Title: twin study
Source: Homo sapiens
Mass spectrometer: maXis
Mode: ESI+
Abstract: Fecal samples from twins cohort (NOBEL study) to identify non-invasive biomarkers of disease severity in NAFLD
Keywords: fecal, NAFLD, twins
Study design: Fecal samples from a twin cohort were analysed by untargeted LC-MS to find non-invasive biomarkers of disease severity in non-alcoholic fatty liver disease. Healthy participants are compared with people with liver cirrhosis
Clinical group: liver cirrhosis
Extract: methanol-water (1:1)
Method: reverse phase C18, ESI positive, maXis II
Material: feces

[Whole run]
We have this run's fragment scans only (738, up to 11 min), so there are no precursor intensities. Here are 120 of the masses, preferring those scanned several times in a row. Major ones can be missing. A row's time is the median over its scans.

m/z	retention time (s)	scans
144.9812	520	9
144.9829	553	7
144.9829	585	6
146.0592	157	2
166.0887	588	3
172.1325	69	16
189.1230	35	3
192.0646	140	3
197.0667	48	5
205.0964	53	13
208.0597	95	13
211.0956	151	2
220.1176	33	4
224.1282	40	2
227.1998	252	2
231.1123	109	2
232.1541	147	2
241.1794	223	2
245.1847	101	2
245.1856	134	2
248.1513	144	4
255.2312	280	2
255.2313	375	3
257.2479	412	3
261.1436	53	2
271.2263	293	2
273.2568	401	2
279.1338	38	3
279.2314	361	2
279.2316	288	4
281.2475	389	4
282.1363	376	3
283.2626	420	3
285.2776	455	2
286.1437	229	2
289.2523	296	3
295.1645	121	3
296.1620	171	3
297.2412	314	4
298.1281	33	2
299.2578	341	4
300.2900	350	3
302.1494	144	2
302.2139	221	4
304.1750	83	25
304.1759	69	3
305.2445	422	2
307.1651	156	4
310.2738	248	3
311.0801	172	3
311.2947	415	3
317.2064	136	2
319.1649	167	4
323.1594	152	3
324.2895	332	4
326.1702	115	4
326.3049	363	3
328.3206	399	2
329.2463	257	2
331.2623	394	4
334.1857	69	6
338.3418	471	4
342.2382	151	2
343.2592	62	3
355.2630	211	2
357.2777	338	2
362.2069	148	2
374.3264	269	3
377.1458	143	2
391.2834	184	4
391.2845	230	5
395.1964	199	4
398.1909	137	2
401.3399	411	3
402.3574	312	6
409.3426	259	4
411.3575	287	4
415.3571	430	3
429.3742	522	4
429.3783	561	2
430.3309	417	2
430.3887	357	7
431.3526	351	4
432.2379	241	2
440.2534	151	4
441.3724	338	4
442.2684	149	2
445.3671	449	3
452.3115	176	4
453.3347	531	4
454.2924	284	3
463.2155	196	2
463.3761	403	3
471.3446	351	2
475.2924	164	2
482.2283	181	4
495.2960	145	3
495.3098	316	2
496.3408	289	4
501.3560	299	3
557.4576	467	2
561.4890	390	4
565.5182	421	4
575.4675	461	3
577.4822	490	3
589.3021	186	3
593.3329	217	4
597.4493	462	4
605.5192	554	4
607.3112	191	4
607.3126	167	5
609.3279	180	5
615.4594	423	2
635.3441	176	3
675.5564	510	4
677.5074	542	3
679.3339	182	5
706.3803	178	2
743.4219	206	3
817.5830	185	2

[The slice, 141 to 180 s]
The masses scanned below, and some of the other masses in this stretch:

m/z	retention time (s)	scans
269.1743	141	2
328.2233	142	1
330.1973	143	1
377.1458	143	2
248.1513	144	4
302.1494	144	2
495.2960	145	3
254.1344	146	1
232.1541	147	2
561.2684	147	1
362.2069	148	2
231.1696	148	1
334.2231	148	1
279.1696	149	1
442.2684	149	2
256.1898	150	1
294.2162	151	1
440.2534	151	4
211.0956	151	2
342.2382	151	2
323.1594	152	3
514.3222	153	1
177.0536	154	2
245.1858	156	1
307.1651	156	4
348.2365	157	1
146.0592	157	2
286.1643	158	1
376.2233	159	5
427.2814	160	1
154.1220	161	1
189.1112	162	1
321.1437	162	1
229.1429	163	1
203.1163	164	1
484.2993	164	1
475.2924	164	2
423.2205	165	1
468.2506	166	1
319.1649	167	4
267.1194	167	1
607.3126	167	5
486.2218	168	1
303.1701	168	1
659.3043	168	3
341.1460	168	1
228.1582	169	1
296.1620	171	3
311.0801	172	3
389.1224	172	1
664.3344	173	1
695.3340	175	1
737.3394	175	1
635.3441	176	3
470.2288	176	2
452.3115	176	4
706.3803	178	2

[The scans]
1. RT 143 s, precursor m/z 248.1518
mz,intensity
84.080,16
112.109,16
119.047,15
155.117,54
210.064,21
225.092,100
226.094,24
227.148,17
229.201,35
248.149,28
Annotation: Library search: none. Formula: undetermined. By mass alone: 84.080 C5H10N+. Often a marker: 84.080 (lysine or pipecolate immonium); isomers are possible.

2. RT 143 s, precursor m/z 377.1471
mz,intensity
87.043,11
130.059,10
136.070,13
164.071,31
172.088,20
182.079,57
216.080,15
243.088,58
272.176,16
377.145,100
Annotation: [M+H]+ of C17H20N4O6; best candidate, uncertain: Riboflavin, Cc1cc2nc3c(=O)[nH]c(=O)nc-3n(CC(O)C(O)C(O)CO)c2cc1C. (p = 0.56).
Possible structures for C17H20N4O6 [M+H]+ (probability): Riboflavin, Cc1cc2nc3c(=O)[nH]c(=O)nc-3n(CC(O)C(O)C(O)CO)c2cc1C: 56% | Cc1ccc2c(nc3c(=O)[nH]c(=O)nc-3n2CC(O)C(O)C(O)CO)c1C: 6% | something else: 38%

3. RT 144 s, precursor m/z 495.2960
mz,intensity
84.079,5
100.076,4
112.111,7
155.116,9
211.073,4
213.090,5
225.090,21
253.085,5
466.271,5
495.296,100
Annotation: C28H39N4O4+; most likely C28H38N4O4 as [M+H]+. No structure assigned. This scan alone may not settle the call. (p = 0.92)

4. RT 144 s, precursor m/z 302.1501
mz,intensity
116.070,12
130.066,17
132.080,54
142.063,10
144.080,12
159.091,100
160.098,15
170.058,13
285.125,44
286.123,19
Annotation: Likely trp-pro, NC(Cc1c[nH]c2ccccc12)C(=O)N1CCCC1C(=O)O or a close isomer (C16H19N3O3, [M+H]+). (p = 0.78)

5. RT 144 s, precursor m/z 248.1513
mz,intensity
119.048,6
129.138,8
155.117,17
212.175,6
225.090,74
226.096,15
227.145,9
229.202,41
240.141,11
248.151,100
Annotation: Best ion formula, uncertain: C11H22NO5+. This scan alone may not settle the call. Some main peaks are unassigned, so the spectrum may be mixed.

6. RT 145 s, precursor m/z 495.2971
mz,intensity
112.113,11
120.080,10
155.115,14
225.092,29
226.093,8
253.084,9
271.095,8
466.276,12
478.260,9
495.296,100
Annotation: C28H39N4O4+; most likely C28H38N4O4 as [M+H]+. No structure assigned. This scan alone may not settle the call. (p = 0.92)

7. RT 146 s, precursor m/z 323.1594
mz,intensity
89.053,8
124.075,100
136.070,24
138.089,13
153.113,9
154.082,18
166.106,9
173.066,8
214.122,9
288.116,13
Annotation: C16H23N2O5+; most likely C16H22N2O5 as [M+H]+. No structure assigned. This scan alone may not settle the call. (p = 0.71)

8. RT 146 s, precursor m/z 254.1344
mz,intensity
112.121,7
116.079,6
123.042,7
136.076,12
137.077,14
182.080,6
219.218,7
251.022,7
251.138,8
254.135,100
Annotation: Ion formula C11H21NNaO4+; adduct and structure open. Another ion of the same compound would help confirm this.

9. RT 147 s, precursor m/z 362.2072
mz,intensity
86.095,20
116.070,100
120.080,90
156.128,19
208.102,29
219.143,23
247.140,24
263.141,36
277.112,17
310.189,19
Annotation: Best ion formula, uncertain: C19H28N3O4+. (p = 0.56).
Possible structures for C19H27N3O4 [M+H]+ (probability): Val-Phe-Pro, CC(C)C(N)C(=O)NC(Cc1ccccc1)C(=O)N1CCCC1C(=O)O: 15% | Phe-Val-Pro, CC(C)C(NC(=O)C(N)Cc1ccccc1)C(=O)N1CCCC1C(=O)O: 11% | CCCC(N)C(=O)NC(Cc1ccccc1)C(=O)N1CCCC1C(=O)O (in silico): 6% | something else: 68%

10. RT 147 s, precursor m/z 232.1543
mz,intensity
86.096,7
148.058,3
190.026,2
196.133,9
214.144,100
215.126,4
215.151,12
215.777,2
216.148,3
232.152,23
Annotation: Ion formula C11H22NO4+; adduct and structure open. (p = 0.93)

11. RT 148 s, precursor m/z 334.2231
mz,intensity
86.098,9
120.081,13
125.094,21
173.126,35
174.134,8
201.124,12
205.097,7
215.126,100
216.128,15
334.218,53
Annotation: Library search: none. Formula: undetermined. By mass alone: 120.081 C8H10N+, 86.098 C5H12N+.

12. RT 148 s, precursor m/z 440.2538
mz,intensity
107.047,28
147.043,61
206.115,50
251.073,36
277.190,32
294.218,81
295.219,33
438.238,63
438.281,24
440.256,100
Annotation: C25H34N3O4+; most likely C25H33N3O4 as [M+H]+. No structure assigned. (p = 0.79).
Possible structures for C25H33N3O4 [M+H]+ (probability): O=C(C=Cc1ccc(O)cc1)NCCCCNCCCNC(=O)CCc1ccc(O)cc1 (in silico): 11% | O=C(C=Cc1ccc(O)cc1)NCCCNCCCCNC(=O)CCc1ccc(O)cc1 (in silico): 4% | something else: 85%

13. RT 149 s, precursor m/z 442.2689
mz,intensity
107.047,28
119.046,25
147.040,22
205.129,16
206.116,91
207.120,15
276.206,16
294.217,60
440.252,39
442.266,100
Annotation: C25H36N3O4+; most likely C25H35N3O4 as [M+H]+. No structure assigned. This scan alone may not settle the call. (p = 0.81).
Possible structures for C25H35N3O4 [M+H]+ (probability): NCCCCN(CCCNC(=O)CCc1ccc(O)cc1)C(=O)CCc1ccc(O)cc1 (in silico): 10% | O=C(CCc1ccc(O)cc1)NCCCCNCCCNC(=O)CCc1ccc(O)cc1 (in silico): 4% | something else: 86%

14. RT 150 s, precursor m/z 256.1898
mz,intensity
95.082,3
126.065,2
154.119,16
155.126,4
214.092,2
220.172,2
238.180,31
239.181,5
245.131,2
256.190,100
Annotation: Best ion formula, uncertain: C14H26NO3+. (p = 0.79)

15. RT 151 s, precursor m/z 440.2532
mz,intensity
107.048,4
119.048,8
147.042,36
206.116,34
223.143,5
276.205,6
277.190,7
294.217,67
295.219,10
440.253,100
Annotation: Level 3: related to the [M+H]+ ion of Dicoumaroyl Spermidine, O=C(C=Cc1ccc(O)cc1)NCCCCNCCCNC(=O)C=Cc1ccc(O)cc1, with +H2 (+2.0157 Da). 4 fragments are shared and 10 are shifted. So [M+H]+ of C25H33N3O4. Suggests two more hydrogens (a reduced form). The formula is firmer than the structure.

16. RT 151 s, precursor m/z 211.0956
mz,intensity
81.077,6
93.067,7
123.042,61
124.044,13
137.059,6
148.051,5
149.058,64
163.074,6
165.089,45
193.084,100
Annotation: C11H15O4+; most likely C11H14O4 as [M+H]+. No structure assigned. (p = 0.97).
Possible structures for C11H14O4 [M+H]+ (probability): O=C(O)CCCCc1cc(O)cc(O)c1: 42% | 5-34DiHydroxyPhenylValeric acid, O=C(O)CCCCc1ccc(O)c(O)c1: 8% | something else: 50%

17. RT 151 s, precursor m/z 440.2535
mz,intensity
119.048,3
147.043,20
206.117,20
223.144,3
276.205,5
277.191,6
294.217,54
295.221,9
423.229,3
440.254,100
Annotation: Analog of Dicoumaroyl Spermidine (O=C(C=Cc1ccc(O)cc1)NCCCCNCCCNC(=O)C=Cc1ccc(O)cc1); mass difference +2.0157, +H2. (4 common, 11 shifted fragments) Likely C25H33N3O4, observed as [M+H]+. Suggests two more hydrogens (a reduced form). The scaffold is a hypothesis.

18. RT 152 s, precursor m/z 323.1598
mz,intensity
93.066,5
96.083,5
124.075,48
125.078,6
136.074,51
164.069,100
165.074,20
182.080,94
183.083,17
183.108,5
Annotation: Best ion formula, uncertain: C16H23N2O5+. (p = 0.51)

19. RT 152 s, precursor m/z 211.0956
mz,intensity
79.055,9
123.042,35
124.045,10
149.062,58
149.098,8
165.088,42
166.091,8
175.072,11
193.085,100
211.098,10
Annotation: C11H15O4+; most likely C11H14O4 as [M+H]+. No structure assigned. This scan alone may not settle the call. (p = 0.73)

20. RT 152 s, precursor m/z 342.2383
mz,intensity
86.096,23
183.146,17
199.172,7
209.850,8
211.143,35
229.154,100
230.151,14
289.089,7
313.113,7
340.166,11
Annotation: C17H32N3O4+; most likely C17H31N3O4 as [M+H]+. No structure assigned. (p = 0.96)

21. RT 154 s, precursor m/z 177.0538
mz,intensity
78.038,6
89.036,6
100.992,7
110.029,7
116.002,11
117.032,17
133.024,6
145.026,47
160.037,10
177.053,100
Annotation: C10H9O3+; most likely C10H8O3 as [M+H]+. No structure assigned.

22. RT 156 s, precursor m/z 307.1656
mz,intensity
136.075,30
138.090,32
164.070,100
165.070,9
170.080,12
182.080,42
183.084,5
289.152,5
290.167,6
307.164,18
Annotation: Ion formula C16H23N2O4+; adduct and structure open. (p = 0.99)

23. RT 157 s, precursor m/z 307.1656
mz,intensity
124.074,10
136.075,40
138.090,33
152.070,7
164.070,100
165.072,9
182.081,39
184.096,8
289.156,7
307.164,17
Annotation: Ion formula C16H23N2O4+; adduct and structure open. (p = 0.99)

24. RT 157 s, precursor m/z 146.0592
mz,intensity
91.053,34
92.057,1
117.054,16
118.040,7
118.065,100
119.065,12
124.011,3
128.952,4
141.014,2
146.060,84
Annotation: Ion formula C9H8NO+; adduct and structure open. (p = 1.00)

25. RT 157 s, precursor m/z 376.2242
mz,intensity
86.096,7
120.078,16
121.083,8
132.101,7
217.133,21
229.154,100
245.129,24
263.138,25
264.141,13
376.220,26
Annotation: Best ion formula, uncertain: C20H30N3O4+. This scan alone may not settle the call. (p = 0.74).
Possible structures for C20H29N3O4 [M+H]+ (probability): Phe-Pro-Ile, CCC(C)C(NC(=O)C1CCCN1C(=O)C(N)Cc1ccccc1)C(=O)O: 14% | CC(C)C(NC(=O)C1CCN(C(=O)C(N)Cc2ccccc2)CC1)C(=O)O: 9% | something else: 77%

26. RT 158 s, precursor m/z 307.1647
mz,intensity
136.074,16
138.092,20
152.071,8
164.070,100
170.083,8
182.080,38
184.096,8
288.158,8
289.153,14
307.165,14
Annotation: Ion formula C16H23N2O4+; adduct and structure open. (p = 0.99)

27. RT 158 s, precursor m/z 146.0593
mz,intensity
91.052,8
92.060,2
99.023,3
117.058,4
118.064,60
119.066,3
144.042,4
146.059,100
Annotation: Ion formula C9H8NO+; adduct and structure open. (p = 1.00)

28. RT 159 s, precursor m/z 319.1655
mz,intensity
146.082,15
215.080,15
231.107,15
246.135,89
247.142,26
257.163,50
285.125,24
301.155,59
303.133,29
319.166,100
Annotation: C17H23N2O4+; most likely C17H22N2O4 as [M+H]+. No structure assigned. This scan alone may not settle the call. (p = 0.89)

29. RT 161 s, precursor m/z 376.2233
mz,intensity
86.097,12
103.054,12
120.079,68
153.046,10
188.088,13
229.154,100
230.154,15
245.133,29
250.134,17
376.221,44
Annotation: Best ion formula, uncertain: C20H30N3O4+. (p = 0.64).
Possible structures for C20H29N3O4 [M+H]+ (probability): Phe-Pro-Ile, CCC(C)C(NC(=O)C1CCCN1C(=O)C(N)Cc1ccccc1)C(=O)O: 39% | CC(C)C(NC(=O)C1CCN(C(=O)C(N)Cc2ccccc2)CC1)C(=O)O: 7% | something else: 54%

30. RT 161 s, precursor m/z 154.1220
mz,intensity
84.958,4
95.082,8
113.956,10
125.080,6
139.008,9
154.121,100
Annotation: Best ion formula, uncertain: C9H16NO+.

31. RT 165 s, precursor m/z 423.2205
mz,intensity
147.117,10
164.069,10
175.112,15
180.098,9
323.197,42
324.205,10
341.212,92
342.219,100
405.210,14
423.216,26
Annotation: Best ion formula, uncertain: C23H35O5S+. This scan alone may not settle the call. (p = 0.75)

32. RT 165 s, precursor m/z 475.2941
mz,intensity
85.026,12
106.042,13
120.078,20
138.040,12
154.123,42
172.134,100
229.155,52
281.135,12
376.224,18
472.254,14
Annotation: C25H39N4O5+; most likely C25H38N4O5 as [M+H]+. No structure assigned. This scan alone may not settle the call. (p = 0.93).
Possible structures for C25H38N4O5 [M+H]+ (probability): CCC(C)C(NC(=O)C1CCCN1C(=O)C(Cc1ccccc1)NC(=O)C(N)C(C)C)C(=O)O (in silico): 11% | CC(C)CC(NC(=O)C1CCCN1C(=O)C(Cc1ccccc1)NC(=O)C(N)C(C)C)C(=O)O (in silico): 4% | something else: 85%

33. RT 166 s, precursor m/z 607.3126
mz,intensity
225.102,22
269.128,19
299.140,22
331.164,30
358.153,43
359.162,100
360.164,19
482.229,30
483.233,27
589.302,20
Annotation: Best ion formula, uncertain: C33H43N4O7+. (p = 0.74)

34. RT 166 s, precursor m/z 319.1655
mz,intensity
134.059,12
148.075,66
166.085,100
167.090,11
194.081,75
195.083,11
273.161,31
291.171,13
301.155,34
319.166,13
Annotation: C17H23N2O4+; most likely C17H22N2O4 as [M+H]+. No structure assigned. (p = 0.96)

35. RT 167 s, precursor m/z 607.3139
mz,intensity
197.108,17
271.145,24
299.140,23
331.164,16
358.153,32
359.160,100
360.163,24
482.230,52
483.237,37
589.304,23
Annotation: Best ion formula, uncertain: C33H43N4O7+. (p = 0.74)

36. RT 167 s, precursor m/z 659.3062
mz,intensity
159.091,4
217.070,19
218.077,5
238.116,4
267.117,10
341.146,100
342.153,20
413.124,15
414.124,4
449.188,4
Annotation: Appears at about the same time as scan 28, and together they fit one molecule, C17H22N2O4, as [M+H]+ there and [2M+Na]+ here. That would make the ion C34H44N4NaO8+.

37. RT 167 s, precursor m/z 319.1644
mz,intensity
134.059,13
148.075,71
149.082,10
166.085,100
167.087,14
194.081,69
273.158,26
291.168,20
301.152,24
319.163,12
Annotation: C17H23N2O4+; most likely C17H22N2O4 as [M+H]+. No structure assigned. (p = 0.94)

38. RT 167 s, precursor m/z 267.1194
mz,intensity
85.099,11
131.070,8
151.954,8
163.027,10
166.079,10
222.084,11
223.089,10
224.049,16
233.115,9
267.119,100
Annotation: Best ion formula, uncertain: C14H19O5+. This scan alone may not settle the call.

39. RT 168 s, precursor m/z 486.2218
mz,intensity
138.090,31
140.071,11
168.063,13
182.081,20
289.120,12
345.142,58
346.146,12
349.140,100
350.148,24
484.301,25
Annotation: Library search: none. Formula candidates: C23H37NO8P+ 0.12. By mass alone: 140.071 C7H10NO2+.

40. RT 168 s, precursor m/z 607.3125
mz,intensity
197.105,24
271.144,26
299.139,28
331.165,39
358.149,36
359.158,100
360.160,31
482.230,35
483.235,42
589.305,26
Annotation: Best ion formula, uncertain: C33H43N4O7+. (p = 0.74)

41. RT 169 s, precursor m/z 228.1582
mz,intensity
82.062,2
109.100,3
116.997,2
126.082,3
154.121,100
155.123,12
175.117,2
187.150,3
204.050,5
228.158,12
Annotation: Best ion formula, uncertain: C12H22NO3+. (p = 0.65)

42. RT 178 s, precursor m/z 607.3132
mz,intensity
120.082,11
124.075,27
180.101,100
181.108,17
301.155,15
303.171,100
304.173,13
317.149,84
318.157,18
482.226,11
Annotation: C33H43N4O7+; most likely C33H42N4O7 as [M+H]+. No structure assigned. (p = 0.84) Likely class: Tetrapyrroles and derivatives.

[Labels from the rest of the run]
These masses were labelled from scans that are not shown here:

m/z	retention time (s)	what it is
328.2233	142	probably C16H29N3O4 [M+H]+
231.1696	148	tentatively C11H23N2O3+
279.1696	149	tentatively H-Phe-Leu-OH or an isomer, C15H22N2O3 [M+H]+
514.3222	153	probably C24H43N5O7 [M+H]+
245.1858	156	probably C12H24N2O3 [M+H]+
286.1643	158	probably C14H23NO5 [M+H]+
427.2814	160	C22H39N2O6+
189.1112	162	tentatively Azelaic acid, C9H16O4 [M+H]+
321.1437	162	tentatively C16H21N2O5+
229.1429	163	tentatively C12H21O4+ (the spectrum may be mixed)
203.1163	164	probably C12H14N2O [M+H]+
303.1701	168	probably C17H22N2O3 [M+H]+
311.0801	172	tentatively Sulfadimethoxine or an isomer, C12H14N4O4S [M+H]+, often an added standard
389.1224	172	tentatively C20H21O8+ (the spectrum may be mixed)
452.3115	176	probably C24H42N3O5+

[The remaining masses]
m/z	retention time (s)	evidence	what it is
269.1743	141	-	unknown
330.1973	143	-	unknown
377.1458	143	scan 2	tentatively Riboflavin, C17H20N4O6 [M+H]+
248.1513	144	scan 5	tentatively C11H22NO5+ (the spectrum may be mixed)
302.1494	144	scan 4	likely trp-pro or an isomer, C16H19N3O3 [M+H]+
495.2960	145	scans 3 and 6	probably C28H38N4O4 [M+H]+
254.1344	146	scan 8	probably C11H21NNaO4+
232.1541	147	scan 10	C11H22NO4+
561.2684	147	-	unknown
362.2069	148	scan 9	tentatively C19H28N3O4+
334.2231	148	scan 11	unknown
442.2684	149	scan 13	probably C25H35N3O4 [M+H]+
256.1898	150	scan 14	tentatively C14H26NO3+
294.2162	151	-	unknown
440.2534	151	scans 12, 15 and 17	probably C25H33N3O4 [M+H]+
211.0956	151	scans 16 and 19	probably C11H14O4 [M+H]+
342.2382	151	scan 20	probably C17H31N3O4 [M+H]+
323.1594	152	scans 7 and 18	probably C16H22N2O5 [M+H]+
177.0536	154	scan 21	probably C10H8O3 [M+H]+
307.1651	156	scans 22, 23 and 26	C16H23N2O4+
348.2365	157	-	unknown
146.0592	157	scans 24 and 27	C9H8NO+
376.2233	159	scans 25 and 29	tentatively C20H30N3O4+
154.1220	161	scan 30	tentatively C9H16NO+
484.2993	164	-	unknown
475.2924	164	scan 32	probably C25H38N4O5 [M+H]+
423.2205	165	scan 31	tentatively C23H35O5S+
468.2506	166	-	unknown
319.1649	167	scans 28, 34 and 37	probably C17H22N2O4 [M+H]+
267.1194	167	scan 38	tentatively C14H19O5+
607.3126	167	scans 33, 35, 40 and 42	probably C33H42N4O7 [M+H]+
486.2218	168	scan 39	unknown
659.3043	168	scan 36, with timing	probably [2M+Na]+ of the molecule that gives 319.1649 (C17H22N2O4)
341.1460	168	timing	probably [M+Na]+ of the molecule that gives 319.1649 (C17H22N2O4)
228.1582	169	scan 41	tentatively C12H22NO3+
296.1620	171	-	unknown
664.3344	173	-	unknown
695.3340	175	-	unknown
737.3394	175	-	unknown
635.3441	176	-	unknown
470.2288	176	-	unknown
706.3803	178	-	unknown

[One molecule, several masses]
- At 167 s, 3 masses probably come from one molecule, C17H22N2O4: 319.1649 [M+H]+, 341.1460 [M+Na]+ and 659.3043 [2M+Na]+.